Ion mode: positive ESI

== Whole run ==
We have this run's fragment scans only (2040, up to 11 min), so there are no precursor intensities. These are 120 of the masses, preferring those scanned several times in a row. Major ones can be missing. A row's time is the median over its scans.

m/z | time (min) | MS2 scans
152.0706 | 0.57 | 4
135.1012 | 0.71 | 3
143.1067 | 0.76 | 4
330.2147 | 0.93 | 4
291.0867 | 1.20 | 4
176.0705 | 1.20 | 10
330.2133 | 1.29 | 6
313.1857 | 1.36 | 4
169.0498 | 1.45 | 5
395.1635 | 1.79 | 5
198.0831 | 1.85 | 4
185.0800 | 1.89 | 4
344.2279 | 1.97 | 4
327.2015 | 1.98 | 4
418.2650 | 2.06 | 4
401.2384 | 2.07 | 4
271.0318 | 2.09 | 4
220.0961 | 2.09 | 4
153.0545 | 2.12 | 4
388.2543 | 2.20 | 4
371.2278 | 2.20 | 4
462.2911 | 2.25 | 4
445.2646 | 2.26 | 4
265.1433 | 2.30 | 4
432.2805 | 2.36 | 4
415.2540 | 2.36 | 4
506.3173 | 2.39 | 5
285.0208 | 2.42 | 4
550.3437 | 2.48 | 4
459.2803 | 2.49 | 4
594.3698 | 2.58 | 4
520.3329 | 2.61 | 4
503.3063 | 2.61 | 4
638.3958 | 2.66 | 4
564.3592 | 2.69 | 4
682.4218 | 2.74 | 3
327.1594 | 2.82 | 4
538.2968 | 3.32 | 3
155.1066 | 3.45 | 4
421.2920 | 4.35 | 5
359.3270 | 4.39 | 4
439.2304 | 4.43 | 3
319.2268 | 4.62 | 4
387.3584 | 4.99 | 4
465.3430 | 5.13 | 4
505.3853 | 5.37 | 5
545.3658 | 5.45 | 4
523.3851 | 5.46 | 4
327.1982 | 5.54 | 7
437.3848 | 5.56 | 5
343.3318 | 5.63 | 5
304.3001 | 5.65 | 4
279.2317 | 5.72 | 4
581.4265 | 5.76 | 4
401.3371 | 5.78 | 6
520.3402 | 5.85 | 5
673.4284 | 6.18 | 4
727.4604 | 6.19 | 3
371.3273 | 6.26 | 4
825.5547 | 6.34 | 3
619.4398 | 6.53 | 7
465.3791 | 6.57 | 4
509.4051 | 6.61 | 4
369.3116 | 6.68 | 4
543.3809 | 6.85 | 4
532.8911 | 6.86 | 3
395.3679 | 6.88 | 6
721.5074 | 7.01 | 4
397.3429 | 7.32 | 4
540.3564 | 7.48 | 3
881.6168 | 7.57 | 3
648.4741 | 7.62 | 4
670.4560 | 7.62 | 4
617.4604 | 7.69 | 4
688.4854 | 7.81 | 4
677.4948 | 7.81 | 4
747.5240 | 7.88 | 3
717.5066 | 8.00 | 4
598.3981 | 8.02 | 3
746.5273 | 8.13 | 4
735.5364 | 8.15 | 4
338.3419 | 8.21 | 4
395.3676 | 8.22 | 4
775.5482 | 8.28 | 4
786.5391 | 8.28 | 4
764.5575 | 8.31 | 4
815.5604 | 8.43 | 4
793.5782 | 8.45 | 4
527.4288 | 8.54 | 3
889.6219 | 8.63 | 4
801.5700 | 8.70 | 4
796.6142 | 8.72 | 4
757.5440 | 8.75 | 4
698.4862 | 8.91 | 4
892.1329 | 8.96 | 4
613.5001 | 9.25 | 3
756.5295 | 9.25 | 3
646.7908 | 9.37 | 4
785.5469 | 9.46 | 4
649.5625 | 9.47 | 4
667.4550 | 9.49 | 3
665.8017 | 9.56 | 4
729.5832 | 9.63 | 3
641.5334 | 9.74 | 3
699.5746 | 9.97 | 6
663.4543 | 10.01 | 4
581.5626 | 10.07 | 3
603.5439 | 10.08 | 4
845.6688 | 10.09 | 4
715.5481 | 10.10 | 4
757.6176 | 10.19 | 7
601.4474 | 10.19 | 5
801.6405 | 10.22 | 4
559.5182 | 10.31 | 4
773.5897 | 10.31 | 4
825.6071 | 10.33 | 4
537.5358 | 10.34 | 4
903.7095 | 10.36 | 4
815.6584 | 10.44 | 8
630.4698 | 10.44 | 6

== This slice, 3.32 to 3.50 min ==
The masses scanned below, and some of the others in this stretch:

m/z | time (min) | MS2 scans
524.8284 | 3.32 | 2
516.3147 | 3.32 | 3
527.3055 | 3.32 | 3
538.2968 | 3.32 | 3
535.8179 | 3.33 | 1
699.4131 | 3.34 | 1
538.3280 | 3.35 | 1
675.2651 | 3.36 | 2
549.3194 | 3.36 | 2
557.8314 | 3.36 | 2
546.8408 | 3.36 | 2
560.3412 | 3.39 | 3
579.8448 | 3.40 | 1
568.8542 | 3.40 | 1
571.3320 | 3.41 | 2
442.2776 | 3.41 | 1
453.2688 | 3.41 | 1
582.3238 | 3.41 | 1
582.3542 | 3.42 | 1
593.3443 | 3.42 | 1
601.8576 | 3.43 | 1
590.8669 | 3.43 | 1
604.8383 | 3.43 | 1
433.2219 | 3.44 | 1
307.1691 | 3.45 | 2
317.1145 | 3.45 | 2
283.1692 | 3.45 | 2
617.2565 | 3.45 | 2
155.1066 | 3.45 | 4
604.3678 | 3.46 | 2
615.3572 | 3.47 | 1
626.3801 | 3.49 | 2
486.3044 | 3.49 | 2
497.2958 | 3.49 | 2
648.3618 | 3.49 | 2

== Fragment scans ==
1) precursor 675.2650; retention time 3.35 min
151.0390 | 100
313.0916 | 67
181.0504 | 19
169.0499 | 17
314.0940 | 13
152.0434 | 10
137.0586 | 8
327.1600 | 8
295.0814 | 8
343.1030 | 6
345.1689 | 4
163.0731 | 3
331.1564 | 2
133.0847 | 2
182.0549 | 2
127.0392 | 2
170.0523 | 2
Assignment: [M+H]+ of C34H42O14; a weak lead is COc1cc(CC(CO)C(CO)Cc2ccc(OC3OC(COC(=O)c4ccc(O)c(OC)c4)C(O)C(O)C3O)c(OC)c2)ccc1O or something close to it. Estimated probability 0.58. Class: Lignan glycosides.

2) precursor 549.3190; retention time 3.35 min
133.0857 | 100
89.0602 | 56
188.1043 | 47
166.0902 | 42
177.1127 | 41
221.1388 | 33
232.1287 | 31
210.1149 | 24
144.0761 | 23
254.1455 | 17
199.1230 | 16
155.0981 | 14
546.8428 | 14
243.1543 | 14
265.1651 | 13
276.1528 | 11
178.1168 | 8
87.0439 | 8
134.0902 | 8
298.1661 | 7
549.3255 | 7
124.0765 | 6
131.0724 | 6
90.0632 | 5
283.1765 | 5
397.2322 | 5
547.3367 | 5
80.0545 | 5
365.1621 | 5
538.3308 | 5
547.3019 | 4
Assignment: By mass alone: 144.0761 C5H10N3O2+, 124.0765 C7H10NO+, 89.0602 C4H9O2+, 87.0439 C4H7O2+. Commonly read as 89.0602 (polyethylene glycol unit), though other structures fit.

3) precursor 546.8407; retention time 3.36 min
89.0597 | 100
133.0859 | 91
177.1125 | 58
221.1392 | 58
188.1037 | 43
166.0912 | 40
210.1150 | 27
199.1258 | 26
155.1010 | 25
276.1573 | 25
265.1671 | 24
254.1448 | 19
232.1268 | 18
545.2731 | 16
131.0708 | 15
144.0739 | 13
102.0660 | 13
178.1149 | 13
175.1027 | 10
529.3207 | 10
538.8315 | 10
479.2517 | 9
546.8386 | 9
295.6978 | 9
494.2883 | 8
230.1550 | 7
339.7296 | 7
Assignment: By mass alone: 131.0708 C6H11O3+, 89.0597 C4H9O2+. Commonly read as 89.0597 (polyethylene glycol unit), though other structures fit.

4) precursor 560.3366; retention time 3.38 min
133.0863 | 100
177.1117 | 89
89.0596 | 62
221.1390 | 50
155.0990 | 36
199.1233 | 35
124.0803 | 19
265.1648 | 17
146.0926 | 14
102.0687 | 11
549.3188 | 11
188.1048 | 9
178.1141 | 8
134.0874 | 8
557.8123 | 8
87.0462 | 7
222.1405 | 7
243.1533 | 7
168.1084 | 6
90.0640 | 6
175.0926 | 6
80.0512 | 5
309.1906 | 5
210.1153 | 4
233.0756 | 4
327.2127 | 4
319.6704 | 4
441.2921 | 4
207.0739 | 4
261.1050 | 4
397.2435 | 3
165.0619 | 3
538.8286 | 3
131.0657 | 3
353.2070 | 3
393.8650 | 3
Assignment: By mass alone: 89.0596 C4H9O2+. Commonly read as 89.0596 (polyethylene glycol unit), though other structures fit.

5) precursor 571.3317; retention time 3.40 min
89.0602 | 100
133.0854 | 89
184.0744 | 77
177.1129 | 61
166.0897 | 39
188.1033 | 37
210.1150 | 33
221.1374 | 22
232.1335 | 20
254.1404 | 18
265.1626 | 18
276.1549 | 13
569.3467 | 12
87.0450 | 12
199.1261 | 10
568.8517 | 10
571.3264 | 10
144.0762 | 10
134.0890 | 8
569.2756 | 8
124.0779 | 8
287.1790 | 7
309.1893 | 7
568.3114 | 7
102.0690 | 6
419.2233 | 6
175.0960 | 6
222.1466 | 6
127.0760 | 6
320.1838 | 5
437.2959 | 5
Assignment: By mass alone: 144.0762 C5H10N3O2+, 127.0760 C7H11O2+, 89.0602 C4H9O2+, 87.0450 C4H7O2+. Commonly read as 89.0602 (polyethylene glycol unit), though other structures fit.

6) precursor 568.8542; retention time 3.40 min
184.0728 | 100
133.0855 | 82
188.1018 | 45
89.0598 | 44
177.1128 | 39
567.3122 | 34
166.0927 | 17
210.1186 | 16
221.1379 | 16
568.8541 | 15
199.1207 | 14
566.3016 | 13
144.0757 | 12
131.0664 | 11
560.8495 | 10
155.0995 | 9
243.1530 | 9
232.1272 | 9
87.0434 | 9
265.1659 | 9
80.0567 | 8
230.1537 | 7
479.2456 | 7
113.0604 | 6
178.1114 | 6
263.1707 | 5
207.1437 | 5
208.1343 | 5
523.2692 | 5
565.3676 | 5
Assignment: By mass alone: 144.0757 C5H10N3O2+, 113.0604 C6H9O2+, 89.0598 C4H9O2+, 87.0434 C4H7O2+. Commonly read as 89.0598 (polyethylene glycol unit), though other structures fit.

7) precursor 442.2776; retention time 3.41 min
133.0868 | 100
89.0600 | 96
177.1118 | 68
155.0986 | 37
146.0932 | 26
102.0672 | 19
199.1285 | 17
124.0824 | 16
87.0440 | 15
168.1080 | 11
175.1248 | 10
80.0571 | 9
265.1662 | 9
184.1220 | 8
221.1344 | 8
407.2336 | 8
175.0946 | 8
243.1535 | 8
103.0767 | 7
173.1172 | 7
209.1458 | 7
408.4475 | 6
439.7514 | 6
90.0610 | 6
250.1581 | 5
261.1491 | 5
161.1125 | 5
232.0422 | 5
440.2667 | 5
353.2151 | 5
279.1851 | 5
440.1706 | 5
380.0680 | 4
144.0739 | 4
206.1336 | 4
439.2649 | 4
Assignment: Best ion formula, uncertain: C23H40NO7+. A better scan would help confirm this. Estimated probability 0.79.

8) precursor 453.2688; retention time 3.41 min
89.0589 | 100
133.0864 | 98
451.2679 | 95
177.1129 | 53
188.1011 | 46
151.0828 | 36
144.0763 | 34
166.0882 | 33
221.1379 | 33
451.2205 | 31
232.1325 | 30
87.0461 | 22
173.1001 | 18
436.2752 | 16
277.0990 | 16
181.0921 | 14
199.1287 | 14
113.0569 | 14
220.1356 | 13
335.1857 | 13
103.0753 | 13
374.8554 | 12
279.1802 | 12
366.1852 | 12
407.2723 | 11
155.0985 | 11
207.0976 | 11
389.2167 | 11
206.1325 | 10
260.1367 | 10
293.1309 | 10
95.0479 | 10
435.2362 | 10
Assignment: Best ion formula, uncertain: C21H41O10+. A better scan would help confirm this.

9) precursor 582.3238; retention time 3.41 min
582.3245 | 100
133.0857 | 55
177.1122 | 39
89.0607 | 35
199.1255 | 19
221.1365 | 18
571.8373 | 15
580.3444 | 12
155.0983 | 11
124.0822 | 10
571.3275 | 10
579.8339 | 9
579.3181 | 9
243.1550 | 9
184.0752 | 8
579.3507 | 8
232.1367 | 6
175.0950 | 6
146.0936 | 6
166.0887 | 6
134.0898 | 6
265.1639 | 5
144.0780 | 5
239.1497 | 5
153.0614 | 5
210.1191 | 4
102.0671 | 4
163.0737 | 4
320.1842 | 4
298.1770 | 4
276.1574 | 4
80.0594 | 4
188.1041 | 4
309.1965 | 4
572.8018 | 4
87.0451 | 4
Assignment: Best ion formula, uncertain: C28H49NNaO10+. This ion alone may not settle the call. Estimated probability 0.85.

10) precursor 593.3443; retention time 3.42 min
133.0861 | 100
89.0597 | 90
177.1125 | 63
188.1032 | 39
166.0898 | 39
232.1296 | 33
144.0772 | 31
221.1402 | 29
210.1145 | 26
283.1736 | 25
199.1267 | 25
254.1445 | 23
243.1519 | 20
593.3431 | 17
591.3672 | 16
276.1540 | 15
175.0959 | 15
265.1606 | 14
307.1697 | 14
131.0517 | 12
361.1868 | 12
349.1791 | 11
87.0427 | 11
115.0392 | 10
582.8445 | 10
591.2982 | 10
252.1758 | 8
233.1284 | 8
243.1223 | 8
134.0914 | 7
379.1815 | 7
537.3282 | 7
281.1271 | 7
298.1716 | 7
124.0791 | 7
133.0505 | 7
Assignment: By mass alone: 115.0392 C5H7O3+, 89.0597 C4H9O2+. Commonly read as 89.0597 (polyethylene glycol unit), though other structures fit.

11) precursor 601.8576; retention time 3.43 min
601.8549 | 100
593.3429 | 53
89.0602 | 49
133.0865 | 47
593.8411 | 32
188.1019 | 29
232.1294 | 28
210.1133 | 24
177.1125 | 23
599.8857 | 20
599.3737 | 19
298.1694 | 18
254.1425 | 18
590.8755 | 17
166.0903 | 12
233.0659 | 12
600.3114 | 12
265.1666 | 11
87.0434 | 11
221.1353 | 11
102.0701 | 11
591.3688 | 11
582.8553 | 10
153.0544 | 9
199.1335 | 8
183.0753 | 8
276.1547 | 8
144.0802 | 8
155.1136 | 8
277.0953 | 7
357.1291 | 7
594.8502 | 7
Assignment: By mass alone: 144.0802 C10H10N+, 89.0602 C4H9O2+, 87.0434 C4H7O2+. Commonly read as 89.0602 (polyethylene glycol unit), though other structures fit.

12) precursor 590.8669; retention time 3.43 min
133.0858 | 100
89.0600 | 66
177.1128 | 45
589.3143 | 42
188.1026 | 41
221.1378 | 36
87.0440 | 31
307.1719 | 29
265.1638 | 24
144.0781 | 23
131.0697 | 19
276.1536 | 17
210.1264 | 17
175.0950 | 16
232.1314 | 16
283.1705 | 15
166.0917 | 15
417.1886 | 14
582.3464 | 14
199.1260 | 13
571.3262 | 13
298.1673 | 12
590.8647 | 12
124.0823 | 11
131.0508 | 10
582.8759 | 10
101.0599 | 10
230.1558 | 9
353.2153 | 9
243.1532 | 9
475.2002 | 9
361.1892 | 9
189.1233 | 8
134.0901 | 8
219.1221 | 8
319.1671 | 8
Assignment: By mass alone: 101.0599 C5H9O2+, 89.0600 C4H9O2+, 87.0440 C4H7O2+. Commonly read as 89.0600 (polyethylene glycol unit), though other structures fit.

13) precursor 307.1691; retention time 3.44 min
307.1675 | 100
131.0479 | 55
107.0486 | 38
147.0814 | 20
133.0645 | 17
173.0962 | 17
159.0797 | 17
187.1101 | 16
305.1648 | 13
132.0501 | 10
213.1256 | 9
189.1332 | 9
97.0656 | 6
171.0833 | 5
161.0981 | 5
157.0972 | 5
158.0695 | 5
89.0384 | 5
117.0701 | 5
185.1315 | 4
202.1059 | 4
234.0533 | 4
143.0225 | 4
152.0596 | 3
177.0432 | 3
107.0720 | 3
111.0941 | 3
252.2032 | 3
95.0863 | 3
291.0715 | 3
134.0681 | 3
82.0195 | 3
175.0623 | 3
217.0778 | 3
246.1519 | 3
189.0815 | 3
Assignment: Best ion formula, uncertain: C21H23O2+. May be an in-source fragment.

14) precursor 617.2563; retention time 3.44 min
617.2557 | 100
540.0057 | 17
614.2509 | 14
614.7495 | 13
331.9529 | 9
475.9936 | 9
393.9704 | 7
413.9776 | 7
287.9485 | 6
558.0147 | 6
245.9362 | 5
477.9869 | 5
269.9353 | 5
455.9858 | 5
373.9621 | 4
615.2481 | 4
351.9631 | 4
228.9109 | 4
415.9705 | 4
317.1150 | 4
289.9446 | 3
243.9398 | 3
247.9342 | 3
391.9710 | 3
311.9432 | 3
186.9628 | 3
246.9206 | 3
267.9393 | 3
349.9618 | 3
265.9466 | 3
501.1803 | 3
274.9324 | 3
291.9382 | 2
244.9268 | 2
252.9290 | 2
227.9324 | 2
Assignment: Best ion formula, uncertain: C30H42NaO12+. A better scan would help confirm this.

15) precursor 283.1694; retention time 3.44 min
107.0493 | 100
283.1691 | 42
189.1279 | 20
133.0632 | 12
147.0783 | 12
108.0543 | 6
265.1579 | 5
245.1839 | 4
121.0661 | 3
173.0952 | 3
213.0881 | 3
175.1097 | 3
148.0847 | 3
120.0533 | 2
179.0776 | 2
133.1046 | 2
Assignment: C19H23O2+; most likely C19H22O2 as [M+H]+. No structure assigned. A better scan would help confirm this. Estimated probability 0.73.

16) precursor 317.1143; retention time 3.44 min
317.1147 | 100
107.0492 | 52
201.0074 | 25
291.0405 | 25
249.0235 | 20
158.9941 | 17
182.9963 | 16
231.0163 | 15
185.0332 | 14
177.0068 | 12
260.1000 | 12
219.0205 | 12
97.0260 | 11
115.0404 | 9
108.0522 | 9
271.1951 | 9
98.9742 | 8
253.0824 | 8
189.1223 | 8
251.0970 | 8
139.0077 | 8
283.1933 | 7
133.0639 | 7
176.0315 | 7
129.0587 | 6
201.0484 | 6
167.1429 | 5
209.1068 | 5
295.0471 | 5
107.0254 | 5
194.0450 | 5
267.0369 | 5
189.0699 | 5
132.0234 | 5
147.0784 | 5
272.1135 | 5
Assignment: The ion is C19H18NaO3+. This ion alone may not settle the call.

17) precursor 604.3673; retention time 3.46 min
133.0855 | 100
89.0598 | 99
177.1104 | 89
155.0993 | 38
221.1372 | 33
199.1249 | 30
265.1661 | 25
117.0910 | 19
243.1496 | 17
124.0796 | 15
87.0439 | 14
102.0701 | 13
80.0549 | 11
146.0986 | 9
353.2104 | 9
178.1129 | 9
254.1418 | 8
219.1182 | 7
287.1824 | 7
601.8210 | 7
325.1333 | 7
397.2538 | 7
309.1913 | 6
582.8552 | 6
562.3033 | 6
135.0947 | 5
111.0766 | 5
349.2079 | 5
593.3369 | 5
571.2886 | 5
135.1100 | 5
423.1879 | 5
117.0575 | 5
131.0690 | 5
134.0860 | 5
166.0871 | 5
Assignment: Best ion formula, uncertain: C30H54NO11+. A better scan would help confirm this. Estimated probability 0.90.

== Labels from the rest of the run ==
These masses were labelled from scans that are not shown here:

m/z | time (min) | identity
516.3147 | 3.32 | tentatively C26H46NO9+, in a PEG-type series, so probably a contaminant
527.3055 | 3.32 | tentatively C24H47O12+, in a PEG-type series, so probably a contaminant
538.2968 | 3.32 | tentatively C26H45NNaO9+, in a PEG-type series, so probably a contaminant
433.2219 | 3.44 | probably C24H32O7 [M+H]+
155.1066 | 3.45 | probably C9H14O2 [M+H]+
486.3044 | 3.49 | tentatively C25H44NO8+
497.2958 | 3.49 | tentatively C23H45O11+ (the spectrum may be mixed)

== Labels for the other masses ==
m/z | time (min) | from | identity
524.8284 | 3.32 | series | likely a PEG-type polymer or detergent, in a series 44.026 Da apart in neutral mass
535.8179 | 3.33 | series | likely a PEG-type polymer or detergent, in a series 44.026 Da apart in neutral mass
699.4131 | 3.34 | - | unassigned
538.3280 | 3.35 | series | likely a PEG-type polymer or detergent, in a series 44.026 Da apart in neutral mass
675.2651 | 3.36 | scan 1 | tentatively COc1cc(CC(CO)C(CO)Cc2ccc(OC3OC(COC(=O)c4ccc(O)c(OC)c4)C(O)C(O)C3O)c(OC)c2)ccc1O or an isomer, C34H42O14 [M+H]+
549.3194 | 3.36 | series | likely a PEG-type polymer or detergent, in a series 44.026 Da apart in neutral mass
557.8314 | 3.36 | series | likely a PEG-type polymer or detergent, in a series 44.026 Da apart in neutral mass
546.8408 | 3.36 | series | likely a PEG-type polymer or detergent, in a series 44.026 Da apart in neutral mass
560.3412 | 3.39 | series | likely a PEG-type polymer or detergent, in a series 44.026 Da apart in neutral mass
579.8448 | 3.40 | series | likely a PEG-type polymer or detergent, in a series 44.026 Da apart in neutral mass
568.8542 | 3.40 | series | likely a PEG-type polymer or detergent, in a series 44.026 Da apart in neutral mass
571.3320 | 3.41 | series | likely a PEG-type polymer or detergent, in a series 44.026 Da apart in neutral mass
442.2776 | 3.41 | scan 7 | tentatively C23H40NO7+
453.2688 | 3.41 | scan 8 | tentatively C21H41O10+
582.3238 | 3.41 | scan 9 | tentatively C28H49NNaO10+, in a PEG-type series, so probably a contaminant
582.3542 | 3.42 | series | likely a PEG-type polymer or detergent, in a series 44.026 Da apart in neutral mass
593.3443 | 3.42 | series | likely a PEG-type polymer or detergent, in a series 44.026 Da apart in neutral mass
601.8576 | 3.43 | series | likely a PEG-type polymer or detergent, in a series 44.026 Da apart in neutral mass
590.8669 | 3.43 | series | likely a PEG-type polymer or detergent, in a series 44.026 Da apart in neutral mass
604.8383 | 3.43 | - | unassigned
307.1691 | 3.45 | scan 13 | tentatively C21H23O2+
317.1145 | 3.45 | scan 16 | probably C19H18NaO3+
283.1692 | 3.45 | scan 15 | probably C19H22O2 [M+H]+
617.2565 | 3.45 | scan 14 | tentatively C30H42NaO12+
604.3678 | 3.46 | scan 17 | tentatively C30H54NO11+, in a PEG-type series, so probably a contaminant
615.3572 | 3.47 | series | likely a PEG-type polymer or detergent, in a series 44.026 Da apart in neutral mass
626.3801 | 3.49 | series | likely a PEG-type polymer or detergent, in a series 44.026 Da apart in neutral mass
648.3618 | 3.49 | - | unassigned